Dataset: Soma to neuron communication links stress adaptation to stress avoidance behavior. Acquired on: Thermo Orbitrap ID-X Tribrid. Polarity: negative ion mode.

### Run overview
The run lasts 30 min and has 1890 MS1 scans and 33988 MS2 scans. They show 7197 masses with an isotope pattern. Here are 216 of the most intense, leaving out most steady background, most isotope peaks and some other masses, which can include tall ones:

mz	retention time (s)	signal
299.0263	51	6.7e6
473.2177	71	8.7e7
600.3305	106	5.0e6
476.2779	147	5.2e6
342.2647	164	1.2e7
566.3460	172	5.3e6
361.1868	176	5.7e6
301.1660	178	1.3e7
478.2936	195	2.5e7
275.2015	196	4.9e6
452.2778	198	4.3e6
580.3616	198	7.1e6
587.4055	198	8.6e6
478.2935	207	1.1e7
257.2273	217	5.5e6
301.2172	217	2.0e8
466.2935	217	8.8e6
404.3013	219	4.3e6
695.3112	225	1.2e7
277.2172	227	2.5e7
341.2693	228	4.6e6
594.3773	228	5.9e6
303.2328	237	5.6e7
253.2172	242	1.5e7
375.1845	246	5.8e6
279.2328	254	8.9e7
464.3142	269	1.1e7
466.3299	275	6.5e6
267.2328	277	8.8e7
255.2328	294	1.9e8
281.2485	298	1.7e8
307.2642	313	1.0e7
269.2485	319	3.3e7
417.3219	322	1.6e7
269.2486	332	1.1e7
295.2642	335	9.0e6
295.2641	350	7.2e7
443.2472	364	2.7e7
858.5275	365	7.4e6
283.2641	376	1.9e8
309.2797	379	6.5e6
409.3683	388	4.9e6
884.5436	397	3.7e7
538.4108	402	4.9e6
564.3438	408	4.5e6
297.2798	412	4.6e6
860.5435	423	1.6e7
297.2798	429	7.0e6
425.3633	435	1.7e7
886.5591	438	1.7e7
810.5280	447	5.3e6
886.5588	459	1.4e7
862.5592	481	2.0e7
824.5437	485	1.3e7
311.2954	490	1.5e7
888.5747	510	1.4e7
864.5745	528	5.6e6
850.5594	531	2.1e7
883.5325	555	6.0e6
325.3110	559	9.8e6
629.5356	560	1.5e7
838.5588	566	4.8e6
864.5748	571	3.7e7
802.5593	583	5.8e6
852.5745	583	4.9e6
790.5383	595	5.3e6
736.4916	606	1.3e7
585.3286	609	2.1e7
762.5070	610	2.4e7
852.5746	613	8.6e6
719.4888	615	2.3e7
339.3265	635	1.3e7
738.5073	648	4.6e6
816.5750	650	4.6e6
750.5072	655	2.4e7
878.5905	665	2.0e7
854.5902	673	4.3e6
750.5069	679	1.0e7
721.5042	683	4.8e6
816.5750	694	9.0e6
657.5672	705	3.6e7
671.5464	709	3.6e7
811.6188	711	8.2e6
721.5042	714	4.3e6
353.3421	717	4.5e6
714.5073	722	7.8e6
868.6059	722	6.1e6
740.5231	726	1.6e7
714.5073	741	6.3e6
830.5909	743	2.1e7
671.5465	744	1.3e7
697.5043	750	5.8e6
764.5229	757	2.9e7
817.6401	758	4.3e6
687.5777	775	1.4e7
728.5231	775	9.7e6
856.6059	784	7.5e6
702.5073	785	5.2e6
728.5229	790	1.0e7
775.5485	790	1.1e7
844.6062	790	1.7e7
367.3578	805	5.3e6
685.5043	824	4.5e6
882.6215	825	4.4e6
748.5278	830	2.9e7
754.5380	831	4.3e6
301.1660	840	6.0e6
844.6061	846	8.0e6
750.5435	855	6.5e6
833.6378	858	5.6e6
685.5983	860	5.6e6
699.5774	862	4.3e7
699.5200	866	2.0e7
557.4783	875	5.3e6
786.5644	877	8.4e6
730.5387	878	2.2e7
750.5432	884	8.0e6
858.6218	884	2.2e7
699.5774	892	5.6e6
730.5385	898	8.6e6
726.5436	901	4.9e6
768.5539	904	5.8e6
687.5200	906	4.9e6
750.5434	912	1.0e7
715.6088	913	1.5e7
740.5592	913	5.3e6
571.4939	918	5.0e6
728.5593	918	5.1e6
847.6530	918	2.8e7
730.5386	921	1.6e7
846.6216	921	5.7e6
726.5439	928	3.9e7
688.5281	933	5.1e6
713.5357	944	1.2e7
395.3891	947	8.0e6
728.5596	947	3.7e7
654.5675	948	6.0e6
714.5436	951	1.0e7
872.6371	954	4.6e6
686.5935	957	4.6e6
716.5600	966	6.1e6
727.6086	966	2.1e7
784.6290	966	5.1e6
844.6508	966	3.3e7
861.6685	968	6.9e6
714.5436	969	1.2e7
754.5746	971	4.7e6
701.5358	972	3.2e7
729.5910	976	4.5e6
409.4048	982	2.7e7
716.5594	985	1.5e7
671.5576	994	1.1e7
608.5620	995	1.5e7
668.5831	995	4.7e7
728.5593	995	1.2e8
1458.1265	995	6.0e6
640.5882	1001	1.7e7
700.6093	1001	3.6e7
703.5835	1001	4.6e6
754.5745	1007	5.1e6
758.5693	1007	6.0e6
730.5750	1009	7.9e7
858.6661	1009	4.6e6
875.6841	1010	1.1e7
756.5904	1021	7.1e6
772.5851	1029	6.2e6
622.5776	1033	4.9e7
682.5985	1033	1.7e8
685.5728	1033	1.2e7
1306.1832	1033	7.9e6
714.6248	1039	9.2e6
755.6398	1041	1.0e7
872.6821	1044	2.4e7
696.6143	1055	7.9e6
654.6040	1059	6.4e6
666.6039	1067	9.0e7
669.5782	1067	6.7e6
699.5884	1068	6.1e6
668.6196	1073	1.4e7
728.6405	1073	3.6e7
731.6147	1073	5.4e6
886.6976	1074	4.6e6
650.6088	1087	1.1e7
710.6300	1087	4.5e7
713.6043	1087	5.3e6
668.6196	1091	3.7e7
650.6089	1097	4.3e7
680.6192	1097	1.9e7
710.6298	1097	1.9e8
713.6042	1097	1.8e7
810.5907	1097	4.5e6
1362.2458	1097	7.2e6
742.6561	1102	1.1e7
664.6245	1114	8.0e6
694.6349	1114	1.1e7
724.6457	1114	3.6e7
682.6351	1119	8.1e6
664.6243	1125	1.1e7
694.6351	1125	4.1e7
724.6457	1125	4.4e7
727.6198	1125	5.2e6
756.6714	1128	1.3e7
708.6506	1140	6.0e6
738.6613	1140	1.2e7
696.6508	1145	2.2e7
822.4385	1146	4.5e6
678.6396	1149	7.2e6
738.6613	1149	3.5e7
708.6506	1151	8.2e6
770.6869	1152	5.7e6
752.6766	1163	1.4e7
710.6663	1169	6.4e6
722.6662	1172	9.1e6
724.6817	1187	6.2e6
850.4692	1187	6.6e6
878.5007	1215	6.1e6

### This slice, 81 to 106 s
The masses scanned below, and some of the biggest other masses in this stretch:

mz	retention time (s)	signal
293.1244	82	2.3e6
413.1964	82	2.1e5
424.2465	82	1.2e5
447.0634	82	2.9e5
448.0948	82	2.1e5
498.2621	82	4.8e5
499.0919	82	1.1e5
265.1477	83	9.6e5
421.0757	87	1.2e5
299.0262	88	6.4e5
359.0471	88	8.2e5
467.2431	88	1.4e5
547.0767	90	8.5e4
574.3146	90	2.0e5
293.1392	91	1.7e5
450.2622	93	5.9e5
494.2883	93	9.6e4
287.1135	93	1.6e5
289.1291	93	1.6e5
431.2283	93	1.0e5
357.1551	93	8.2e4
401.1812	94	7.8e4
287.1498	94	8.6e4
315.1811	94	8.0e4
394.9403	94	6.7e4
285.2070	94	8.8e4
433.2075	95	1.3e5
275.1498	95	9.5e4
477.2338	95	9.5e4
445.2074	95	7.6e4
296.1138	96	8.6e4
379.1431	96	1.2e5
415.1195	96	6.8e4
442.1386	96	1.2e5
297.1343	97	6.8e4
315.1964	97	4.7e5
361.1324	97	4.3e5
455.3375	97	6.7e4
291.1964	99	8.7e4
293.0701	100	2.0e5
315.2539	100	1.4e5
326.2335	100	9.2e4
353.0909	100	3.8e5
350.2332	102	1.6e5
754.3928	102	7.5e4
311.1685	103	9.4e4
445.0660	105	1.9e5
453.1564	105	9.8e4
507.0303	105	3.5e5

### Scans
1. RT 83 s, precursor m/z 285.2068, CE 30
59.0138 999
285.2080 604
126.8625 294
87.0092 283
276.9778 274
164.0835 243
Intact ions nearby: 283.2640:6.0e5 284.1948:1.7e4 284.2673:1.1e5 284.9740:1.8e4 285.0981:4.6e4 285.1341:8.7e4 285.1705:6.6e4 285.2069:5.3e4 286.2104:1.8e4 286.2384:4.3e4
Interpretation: The ion is C16H29O4-.

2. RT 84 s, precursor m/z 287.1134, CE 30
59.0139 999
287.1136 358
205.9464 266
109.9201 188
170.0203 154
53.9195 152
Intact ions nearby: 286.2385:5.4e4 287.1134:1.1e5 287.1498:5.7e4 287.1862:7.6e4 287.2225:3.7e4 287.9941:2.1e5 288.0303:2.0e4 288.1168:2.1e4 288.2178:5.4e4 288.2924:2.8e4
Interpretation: The ion is C13H19O7-. This scan alone may not settle the call. The spectrum may be mixed.

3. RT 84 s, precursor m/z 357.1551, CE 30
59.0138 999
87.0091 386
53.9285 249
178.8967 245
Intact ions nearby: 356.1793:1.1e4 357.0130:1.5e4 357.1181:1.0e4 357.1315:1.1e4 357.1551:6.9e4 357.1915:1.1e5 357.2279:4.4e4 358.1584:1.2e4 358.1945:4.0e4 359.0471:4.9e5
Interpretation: The ion is C17H25O8-. This scan alone may not settle the call. The spectrum may be mixed.

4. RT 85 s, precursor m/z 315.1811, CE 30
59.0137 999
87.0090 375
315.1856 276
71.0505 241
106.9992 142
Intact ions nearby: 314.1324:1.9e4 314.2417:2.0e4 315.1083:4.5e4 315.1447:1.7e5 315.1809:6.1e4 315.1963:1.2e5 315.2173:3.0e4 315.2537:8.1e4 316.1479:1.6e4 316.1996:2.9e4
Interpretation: The ion is C16H27O6-.

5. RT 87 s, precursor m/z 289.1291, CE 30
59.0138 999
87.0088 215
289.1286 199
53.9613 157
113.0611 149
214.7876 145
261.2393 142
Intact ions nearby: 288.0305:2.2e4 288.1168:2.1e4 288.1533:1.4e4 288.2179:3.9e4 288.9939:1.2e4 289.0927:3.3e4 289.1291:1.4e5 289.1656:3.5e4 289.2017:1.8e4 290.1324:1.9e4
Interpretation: The ion is C13H21O7-.

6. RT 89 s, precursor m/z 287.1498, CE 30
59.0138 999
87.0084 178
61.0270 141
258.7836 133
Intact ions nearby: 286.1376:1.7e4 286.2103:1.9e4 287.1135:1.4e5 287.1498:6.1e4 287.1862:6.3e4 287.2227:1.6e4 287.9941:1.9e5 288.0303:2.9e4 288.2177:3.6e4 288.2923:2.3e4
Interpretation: Ion formula probably C14H23O6-. The spectrum may be mixed.

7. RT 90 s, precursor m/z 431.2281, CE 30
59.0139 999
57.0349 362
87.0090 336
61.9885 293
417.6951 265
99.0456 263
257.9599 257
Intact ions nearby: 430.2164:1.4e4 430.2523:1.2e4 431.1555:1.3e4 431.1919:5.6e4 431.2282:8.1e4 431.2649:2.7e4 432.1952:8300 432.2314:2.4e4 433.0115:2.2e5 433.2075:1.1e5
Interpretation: The ion is C21H35O9-.

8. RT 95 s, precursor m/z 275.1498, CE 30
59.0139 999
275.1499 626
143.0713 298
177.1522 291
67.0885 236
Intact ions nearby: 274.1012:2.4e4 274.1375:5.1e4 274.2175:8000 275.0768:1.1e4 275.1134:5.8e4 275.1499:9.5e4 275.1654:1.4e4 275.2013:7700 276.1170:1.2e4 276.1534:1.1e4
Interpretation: The ion is C13H23O6-.

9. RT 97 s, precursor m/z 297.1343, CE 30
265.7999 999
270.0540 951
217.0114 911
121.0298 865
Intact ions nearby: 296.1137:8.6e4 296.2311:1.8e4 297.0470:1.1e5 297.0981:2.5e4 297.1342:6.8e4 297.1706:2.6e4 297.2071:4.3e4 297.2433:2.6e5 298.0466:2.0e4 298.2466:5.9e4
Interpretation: Ion formula probably C15H21O6-. This scan alone may not settle the call. The spectrum may be mixed.

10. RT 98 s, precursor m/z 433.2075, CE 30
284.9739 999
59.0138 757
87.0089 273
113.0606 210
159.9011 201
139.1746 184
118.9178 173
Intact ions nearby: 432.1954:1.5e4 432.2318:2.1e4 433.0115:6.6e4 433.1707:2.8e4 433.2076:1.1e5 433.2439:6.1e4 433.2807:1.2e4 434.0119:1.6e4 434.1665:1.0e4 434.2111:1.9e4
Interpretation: Ion formula probably C20H33O10-. This scan alone may not settle the call. The spectrum may be mixed.

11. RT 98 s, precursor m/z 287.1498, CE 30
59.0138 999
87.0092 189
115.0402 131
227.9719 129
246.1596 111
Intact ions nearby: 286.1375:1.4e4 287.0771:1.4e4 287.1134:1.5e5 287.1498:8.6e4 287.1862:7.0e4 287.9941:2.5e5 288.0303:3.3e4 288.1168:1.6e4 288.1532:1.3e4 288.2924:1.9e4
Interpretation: Ion formula probably C14H23O6-. The spectrum may be mixed.

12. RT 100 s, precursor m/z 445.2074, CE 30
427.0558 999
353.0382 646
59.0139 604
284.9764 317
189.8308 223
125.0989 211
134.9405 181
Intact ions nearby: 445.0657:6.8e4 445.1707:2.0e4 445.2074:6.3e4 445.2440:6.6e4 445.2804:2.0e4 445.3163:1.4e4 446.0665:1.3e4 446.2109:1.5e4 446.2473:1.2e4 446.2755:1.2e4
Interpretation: Reads as metal adduct ion. The spectrum may be mixed.

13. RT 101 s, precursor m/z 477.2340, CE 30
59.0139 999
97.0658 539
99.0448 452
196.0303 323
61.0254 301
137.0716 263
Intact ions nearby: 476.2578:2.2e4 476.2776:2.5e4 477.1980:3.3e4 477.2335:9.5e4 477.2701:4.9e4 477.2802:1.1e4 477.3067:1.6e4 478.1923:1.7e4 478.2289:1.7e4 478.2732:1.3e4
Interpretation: The ion is C22H37O11-. This scan alone may not settle the call. The spectrum may be mixed.

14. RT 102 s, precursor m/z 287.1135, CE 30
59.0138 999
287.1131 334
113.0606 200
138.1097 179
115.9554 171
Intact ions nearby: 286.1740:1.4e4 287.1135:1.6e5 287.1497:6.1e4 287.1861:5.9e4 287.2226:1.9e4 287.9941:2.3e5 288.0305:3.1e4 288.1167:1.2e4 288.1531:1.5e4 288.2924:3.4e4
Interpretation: Ion formula probably C13H19O7-.

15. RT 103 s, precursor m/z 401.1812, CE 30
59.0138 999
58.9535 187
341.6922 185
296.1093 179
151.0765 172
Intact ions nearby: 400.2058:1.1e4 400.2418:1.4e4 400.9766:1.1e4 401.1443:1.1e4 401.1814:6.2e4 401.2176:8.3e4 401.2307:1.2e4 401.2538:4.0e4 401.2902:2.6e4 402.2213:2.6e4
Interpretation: Ion formula probably C19H29O9-. This scan alone may not settle the call. The spectrum may be mixed.

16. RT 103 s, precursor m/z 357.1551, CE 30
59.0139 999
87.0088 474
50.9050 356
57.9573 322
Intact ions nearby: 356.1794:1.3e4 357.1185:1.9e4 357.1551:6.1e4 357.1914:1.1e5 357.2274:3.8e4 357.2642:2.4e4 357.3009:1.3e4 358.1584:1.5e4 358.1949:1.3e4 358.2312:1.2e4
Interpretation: Ion formula probably C17H25O8-. The spectrum may be mixed.

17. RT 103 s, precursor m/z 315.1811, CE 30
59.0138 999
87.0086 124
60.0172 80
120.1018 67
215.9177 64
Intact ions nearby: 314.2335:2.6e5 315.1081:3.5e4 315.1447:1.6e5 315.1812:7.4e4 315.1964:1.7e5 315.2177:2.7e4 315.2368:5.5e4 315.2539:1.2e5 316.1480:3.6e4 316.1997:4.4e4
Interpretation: Ion formula probably C16H27O6-. The spectrum may be mixed.

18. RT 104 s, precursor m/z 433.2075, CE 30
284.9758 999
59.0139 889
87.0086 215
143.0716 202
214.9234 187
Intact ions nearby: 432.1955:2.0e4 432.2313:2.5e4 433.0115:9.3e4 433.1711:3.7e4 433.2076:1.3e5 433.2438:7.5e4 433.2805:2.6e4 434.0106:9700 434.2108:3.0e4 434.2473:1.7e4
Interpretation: Ion formula probably C20H33O10-. This scan alone may not settle the call. The spectrum may be mixed.

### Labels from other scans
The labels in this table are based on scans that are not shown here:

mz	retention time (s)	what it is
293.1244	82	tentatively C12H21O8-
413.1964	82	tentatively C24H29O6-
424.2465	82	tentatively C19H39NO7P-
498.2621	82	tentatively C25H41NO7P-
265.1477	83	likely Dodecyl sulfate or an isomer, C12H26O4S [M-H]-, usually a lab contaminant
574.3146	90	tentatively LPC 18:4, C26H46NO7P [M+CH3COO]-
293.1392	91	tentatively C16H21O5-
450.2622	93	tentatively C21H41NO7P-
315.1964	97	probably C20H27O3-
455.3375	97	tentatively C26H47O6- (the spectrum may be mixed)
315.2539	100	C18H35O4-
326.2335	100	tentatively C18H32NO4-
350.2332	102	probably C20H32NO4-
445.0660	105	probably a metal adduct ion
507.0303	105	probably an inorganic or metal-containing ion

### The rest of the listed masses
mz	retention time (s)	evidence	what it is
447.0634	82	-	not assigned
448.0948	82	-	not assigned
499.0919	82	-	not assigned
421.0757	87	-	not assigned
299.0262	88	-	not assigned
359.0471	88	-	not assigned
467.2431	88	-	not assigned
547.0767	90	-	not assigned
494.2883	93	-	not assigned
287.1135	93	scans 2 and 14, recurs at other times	probably C13H19O7- (the spectrum may be mixed) (perhaps background, or a peak's tail)
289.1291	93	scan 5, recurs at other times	C13H21O7- (perhaps background, or a peak's tail)
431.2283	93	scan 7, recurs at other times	C21H35O9- (perhaps background, or a peak's tail)
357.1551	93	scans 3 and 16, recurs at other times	probably C17H25O8- (the spectrum may be mixed) (perhaps background, or a peak's tail)
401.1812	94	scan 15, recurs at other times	tentatively C19H29O9- (the spectrum may be mixed) (perhaps background, or a peak's tail)
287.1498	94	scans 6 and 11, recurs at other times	tentatively C14H23O6- (the spectrum may be mixed) (perhaps background, or a peak's tail)
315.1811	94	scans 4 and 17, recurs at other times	C16H27O6- (perhaps background, or a peak's tail)
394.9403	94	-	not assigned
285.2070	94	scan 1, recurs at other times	C16H29O4- (perhaps background, or a peak's tail)
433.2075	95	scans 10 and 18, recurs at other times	tentatively C20H33O10- (the spectrum may be mixed) (perhaps background, or a peak's tail)
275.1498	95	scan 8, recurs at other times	C13H23O6- (perhaps background, or a peak's tail)
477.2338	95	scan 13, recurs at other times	probably C22H37O11- (the spectrum may be mixed) (perhaps background, or a peak's tail)
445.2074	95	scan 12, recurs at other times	probably a metal adduct ion (perhaps background, or a peak's tail)
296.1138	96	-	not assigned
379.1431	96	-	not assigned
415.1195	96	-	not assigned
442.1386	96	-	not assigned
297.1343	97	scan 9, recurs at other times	tentatively C15H21O6- (the spectrum may be mixed) (perhaps background, or a peak's tail)
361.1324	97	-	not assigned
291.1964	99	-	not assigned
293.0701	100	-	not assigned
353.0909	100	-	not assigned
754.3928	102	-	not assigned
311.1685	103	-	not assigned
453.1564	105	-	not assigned